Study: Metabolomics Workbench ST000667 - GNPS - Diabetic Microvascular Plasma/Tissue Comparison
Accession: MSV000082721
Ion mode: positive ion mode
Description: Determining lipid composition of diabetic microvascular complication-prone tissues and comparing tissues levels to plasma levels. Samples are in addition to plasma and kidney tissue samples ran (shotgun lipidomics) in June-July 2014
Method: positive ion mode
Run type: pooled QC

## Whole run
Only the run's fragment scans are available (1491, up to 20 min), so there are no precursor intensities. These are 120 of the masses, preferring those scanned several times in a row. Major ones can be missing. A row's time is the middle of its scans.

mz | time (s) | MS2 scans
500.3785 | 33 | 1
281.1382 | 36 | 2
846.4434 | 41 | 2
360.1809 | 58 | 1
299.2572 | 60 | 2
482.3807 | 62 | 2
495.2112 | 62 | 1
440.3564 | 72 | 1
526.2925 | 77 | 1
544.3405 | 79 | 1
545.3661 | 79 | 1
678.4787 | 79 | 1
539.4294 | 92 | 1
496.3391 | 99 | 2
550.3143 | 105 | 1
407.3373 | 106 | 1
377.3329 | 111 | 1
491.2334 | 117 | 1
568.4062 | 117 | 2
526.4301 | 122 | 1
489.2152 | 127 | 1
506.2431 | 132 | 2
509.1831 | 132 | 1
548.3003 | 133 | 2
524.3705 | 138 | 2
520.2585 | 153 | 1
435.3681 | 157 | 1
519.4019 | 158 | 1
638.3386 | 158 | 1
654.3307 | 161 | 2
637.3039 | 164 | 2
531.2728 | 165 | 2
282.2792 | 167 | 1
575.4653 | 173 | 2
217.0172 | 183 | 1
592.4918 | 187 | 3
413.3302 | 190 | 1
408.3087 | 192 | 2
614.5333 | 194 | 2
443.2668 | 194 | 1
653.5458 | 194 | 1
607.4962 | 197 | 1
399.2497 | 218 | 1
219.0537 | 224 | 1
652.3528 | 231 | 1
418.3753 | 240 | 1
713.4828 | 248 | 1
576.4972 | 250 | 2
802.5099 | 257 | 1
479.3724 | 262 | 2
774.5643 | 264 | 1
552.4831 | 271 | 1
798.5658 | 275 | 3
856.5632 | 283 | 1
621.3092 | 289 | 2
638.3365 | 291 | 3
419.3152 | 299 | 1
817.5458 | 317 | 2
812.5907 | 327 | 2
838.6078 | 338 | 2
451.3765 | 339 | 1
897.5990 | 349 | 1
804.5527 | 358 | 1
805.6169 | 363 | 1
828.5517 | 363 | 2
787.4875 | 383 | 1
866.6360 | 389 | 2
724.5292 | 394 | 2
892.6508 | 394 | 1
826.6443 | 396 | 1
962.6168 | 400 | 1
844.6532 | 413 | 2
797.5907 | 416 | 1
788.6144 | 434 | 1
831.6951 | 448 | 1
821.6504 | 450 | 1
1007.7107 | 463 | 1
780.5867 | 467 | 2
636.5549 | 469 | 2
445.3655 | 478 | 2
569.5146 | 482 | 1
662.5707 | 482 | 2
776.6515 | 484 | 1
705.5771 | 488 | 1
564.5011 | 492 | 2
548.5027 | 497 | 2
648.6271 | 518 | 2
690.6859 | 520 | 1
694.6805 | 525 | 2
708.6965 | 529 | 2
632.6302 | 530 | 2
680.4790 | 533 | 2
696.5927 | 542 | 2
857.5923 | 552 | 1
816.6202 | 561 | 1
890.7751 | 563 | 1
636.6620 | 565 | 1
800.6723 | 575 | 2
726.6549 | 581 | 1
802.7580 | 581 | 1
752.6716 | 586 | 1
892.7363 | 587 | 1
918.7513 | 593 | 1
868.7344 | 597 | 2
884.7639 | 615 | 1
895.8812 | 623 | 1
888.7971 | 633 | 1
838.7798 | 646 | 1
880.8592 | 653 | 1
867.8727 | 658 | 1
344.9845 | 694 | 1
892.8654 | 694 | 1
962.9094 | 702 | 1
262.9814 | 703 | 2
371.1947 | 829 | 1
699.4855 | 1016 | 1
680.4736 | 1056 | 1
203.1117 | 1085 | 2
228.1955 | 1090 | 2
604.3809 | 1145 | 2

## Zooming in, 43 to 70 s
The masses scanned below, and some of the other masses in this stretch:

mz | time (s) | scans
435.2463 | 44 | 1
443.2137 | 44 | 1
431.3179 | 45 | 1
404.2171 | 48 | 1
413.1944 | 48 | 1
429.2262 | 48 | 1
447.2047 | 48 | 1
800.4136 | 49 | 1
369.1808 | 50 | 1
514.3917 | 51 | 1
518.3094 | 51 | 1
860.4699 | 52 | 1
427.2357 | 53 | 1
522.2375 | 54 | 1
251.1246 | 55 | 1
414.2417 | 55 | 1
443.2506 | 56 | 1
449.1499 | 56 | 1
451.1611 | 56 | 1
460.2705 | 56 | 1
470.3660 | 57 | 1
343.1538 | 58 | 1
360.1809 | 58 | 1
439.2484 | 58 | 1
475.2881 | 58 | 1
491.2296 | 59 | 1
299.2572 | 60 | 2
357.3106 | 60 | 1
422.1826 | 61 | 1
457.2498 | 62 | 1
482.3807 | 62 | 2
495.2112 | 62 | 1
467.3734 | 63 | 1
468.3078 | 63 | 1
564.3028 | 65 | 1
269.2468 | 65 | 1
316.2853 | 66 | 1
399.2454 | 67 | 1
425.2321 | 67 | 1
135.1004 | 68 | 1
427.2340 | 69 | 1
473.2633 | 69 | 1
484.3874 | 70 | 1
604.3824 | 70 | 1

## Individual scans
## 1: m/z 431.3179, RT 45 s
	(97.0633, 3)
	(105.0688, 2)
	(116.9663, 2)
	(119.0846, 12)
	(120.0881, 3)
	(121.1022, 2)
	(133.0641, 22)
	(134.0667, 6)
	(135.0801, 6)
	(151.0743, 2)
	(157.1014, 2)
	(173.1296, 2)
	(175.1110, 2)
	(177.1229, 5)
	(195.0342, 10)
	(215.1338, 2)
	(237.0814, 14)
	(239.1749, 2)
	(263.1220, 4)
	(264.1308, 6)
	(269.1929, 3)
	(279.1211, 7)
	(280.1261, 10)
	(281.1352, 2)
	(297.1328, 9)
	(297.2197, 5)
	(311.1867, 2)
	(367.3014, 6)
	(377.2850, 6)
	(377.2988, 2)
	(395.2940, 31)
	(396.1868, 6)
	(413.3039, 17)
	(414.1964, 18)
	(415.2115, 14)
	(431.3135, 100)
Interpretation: [M+H]+ of C27H42O4, probably CC(CCCC(C)C1CCC2C3C(O)CC4=CC(=O)CCC4(C)C3CCC12C)C(=O)O.

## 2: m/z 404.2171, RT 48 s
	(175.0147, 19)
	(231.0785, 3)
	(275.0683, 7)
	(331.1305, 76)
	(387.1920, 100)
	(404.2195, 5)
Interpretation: Likely metal adduct ion.

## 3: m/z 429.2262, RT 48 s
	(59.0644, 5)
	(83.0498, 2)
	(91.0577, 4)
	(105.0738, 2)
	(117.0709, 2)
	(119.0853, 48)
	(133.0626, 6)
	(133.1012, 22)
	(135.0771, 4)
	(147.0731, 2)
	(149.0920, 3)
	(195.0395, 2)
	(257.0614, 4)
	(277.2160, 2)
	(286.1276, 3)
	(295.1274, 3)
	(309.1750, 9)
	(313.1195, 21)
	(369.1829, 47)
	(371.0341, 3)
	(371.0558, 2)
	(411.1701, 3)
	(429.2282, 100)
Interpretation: Low-mass fragments fit 149.0920 C5H13N2O3+, 133.1012 C10H13+, 119.0853 C9H11+.

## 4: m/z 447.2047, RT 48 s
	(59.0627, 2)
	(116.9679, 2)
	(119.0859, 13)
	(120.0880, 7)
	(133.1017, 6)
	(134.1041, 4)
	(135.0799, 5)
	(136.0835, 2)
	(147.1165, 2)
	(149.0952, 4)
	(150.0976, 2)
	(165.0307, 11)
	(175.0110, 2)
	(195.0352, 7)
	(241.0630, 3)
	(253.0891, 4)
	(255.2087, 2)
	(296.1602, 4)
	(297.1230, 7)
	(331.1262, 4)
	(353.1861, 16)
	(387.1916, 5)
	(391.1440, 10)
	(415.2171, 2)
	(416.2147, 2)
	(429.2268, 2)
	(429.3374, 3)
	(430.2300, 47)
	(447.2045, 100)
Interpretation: Mass differences fit C4H8 to 391.1440. Low-mass fragments fit 133.1017 C10H13+, 119.0859 C9H11+.

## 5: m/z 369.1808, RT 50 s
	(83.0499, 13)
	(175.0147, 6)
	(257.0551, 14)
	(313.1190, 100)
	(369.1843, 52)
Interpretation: Best ion formula, uncertain: C21H25N2O4+.
Fragment ions: 369.1843: C21H25N2O4+ precursor; 313.1190: C17H17N2O4+ (C4H8 lost); 257.0551: C13H9N2O4+ (C8H16 lost); 83.0499: C5H7O+

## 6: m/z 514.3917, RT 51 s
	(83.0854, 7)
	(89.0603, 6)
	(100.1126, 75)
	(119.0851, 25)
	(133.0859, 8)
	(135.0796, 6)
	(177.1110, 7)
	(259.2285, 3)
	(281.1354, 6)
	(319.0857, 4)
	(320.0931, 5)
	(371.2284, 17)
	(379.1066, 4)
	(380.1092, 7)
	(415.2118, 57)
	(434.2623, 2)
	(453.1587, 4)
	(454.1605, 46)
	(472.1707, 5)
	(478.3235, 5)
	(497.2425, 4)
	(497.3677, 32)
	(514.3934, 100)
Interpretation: Best ion formula, uncertain: C25H56NO9+. This scan alone may not settle the call.
Fragment ions: 514.3934: C25H56NO9+ precursor; 497.3677: C25H53O9+ (NH3 lost); 371.2284: C16H35O9+ (C9H21N lost); 135.0796: C9H11O+; 133.0859: C6H13O3+; 119.0851: C9H11+; 89.0603: C4H9O2+; 83.0854: C6H11+

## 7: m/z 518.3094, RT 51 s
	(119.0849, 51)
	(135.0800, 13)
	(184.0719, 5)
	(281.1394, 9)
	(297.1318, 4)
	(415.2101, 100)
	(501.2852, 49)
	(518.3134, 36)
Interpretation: Mass differences fit NH3 to 501.2852.

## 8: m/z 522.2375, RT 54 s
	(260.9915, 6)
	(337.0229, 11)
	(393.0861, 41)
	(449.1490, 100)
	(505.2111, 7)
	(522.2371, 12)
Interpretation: Candidate ion formulas, none certain: C23H40NO10S+, score 0.30.

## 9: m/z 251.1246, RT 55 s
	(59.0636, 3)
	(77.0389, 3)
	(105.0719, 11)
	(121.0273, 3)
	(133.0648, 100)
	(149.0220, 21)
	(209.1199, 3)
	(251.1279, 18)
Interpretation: Best ion formula, uncertain: C12H20NaO4+. The call may need more than this one scan.
Fragment ions: 251.1279: C12H20NaO4+ precursor; 149.0220: C6H6NaO3+ (C6H14O lost); 133.0648: C9H9O+

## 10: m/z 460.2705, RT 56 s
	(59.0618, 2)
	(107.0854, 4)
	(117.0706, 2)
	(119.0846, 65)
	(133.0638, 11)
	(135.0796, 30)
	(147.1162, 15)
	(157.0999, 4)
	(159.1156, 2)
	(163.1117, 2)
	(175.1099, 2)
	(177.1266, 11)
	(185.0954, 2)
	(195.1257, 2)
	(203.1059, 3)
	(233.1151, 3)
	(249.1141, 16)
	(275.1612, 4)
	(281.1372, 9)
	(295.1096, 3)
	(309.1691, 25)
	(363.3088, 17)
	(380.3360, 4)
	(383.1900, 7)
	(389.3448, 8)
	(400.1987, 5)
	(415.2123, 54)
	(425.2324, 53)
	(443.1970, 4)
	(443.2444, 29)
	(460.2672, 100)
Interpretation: C26H38NO6+; most likely C26H34O6 as [M+NH4]+. No structure assigned.
Fragment ions: 460.2672: C26H38NO6+ precursor; 443.2444: C26H35O6+ (NH3 lost); 425.2324: C26H33O5+ (H2O + NH3 lost); 415.2123: C24H31O6+ (C2H7N lost); 309.1691: C17H25O5+ (C9H13NO lost); 281.1372: C15H21O5+ (C11H17NO lost); 249.1141: C14H17O4+; 203.1059: C13H15O2+; 177.1266: C12H17O+; 147.1162: C11H15+; 135.0796: C9H11O+; 107.0854: C8H11+

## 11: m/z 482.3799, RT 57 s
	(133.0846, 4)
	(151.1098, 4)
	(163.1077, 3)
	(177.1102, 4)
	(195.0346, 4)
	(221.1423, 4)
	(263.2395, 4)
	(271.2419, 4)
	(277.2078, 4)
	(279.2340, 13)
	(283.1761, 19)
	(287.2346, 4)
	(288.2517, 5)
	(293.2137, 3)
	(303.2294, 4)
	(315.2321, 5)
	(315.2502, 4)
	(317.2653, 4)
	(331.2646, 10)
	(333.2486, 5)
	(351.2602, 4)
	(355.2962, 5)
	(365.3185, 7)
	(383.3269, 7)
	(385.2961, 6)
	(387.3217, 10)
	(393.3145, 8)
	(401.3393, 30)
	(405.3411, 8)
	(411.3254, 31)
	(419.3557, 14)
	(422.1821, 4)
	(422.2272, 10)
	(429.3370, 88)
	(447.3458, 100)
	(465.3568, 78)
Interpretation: C28H52NO5+; most likely C28H48O5 as [M+NH4]+. No structure assigned.
Fragment ions: 465.3568: C28H49O5+ (NH3 lost); 447.3458: C28H47O4+ (H2O + NH3 lost); 429.3370: C28H45O3+ (2 H2O + NH3 lost); 419.3557: C27H47O3+ (CH5NO2 lost); 411.3254: C28H43O2+; 393.3145: C28H41O+; 385.2961: C22H41O5+ (C6H11N lost); 365.3185: C27H41+; 279.2340: C18H31O2+

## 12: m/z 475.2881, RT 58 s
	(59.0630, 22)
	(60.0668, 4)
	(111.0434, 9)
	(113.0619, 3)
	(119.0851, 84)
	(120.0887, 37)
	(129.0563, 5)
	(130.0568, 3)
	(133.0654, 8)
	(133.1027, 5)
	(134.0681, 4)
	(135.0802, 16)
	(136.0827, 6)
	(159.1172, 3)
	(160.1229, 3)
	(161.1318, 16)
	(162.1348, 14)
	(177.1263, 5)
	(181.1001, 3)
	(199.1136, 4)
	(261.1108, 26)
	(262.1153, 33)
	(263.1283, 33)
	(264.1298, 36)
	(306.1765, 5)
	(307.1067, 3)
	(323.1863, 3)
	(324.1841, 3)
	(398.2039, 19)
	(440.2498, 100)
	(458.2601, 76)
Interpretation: Low-mass fragments fit 133.1027 C10H13+.

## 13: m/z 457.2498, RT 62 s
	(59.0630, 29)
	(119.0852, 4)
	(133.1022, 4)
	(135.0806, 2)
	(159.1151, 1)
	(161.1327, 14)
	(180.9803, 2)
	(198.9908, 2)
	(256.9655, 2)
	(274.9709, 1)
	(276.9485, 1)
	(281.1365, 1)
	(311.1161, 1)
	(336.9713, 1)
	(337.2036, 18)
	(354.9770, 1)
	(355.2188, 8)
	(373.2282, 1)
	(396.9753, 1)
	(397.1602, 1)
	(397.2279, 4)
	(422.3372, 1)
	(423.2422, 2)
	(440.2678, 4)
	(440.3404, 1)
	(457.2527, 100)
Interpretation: Low-mass fragments fit 161.1327 C12H17+, 133.1022 C10H13+.

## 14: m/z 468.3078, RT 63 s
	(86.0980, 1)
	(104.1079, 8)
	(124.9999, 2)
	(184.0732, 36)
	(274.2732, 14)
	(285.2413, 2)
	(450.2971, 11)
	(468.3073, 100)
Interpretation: [M+H]+ of LPC 14:0, C22H46NO7P (rule-based lipid annotation). Branching and the place of the chain on the backbone are not determined.
Fragment ions: 468.3073: C22H47NO7P+ precursor; 450.2971: C22H45NO6P+ (H2O lost); 285.2413: C17H33O3+ (C5H14NO4P lost); 274.2732: C16H36NO2+ (C6H11O5P lost); 184.0732: C5H15NO4P+; 124.9999: C2H6O4P+; 104.1079: C5H14NO+

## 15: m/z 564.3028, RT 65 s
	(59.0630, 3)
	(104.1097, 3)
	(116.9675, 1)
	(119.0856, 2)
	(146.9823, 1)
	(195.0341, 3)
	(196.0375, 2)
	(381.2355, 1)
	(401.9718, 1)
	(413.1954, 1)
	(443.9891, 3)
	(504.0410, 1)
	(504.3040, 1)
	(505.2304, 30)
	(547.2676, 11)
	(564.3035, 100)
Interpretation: Probably LPC 20:5, C28H48NO7P, as [M+Na]+. Another ion of the same compound would help confirm this.
Fragment ions: 564.3035: C28H48NNaO7P+ precursor; 505.2304: C25H39NaO7P+ (C3H9N lost); 146.9823: C2H5NaO4P+; 119.0856: C9H11+

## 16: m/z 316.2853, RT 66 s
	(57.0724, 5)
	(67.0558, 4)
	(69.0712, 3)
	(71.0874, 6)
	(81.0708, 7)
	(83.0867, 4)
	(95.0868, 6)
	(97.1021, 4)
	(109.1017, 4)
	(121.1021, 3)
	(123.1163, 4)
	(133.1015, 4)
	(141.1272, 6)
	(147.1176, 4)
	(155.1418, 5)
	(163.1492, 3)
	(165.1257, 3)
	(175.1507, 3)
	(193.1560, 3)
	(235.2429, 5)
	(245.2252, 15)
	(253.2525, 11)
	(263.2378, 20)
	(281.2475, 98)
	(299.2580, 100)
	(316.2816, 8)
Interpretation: Best ion formula, uncertain: C18H38NO3+.
Fragment ions: 316.2816: C18H38NO3+ precursor; 299.2580: C18H35O3+ (NH3 lost); 281.2475: C18H33O2+ (H2O + NH3 lost); 263.2378: C18H31O+ (2 H2O + NH3 lost); 253.2525: C17H33O+ (CH5NO2 lost); 245.2252: C18H29+; 235.2429: C17H31+; 141.1272: C9H17O+ (C9H21NO2 lost); 109.1017: C8H13+; 95.0868: C7H11+; 83.0867: C6H11+; 81.0708: C6H9+

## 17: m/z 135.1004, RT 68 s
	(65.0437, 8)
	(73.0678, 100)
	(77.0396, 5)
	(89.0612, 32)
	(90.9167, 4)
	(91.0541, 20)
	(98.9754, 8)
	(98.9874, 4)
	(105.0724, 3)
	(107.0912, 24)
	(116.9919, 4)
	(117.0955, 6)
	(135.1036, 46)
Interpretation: Best ion formula, uncertain: C6H15O3+. The call may need more than this one scan. Some main peaks are unassigned, so the spectrum may be mixed.

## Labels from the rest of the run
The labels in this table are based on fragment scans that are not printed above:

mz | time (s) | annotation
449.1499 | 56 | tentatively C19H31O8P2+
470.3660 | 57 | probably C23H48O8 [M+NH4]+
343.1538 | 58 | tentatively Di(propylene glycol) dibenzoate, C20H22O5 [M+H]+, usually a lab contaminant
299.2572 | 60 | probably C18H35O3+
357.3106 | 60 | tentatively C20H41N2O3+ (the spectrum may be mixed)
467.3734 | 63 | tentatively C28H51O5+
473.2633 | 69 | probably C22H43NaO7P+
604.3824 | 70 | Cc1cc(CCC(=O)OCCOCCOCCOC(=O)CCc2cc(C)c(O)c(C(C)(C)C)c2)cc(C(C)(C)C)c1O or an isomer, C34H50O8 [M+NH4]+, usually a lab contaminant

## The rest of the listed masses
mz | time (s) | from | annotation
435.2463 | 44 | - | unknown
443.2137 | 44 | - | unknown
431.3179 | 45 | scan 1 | likely CC(CCCC(C)C1CCC2C3C(O)CC4=CC(=O)CCC4(C)C3CCC12C)C(=O)O, C27H42O4 [M+H]+
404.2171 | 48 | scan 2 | probably a metal adduct ion
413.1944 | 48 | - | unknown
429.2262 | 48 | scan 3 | unknown
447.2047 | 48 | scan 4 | unknown
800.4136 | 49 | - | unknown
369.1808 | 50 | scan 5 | tentatively C21H25N2O4+
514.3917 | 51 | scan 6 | tentatively C25H56NO9+
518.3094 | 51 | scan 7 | unknown
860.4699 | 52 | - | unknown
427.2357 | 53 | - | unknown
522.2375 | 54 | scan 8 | unknown
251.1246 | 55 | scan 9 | tentatively C12H20NaO4+
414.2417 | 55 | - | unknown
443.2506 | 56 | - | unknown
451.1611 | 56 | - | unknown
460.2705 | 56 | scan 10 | probably C26H34O6 [M+NH4]+
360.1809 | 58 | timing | probably [M+NH4]+ of the molecule that gives 343.1538 (tentatively Di(propylene glycol) dibenzoate), usually a lab contaminant
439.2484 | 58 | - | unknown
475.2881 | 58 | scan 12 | unknown
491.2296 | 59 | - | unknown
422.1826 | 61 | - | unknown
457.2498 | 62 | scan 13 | unknown
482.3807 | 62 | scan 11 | probably C28H48O5 [M+NH4]+
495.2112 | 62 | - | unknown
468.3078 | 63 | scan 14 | LPC 14:0, C22H46NO7P [M+H]+
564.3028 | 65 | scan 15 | likely LPC 20:5, C28H48NO7P [M+Na]+
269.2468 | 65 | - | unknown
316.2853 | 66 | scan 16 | tentatively C18H38NO3+
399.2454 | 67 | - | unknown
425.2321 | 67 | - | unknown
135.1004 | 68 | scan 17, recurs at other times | tentatively C6H15O3+ (the spectrum may be mixed) (perhaps background, or a peak's tail)
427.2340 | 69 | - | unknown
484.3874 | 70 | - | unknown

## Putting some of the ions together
- At 58 s, 2 masses probably come from one molecule, tentatively Di(propylene glycol) dibenzoate (C20H22O5), usually a lab contaminant: 343.1538 [M+H]+ and 360.1809 [M+NH4]+.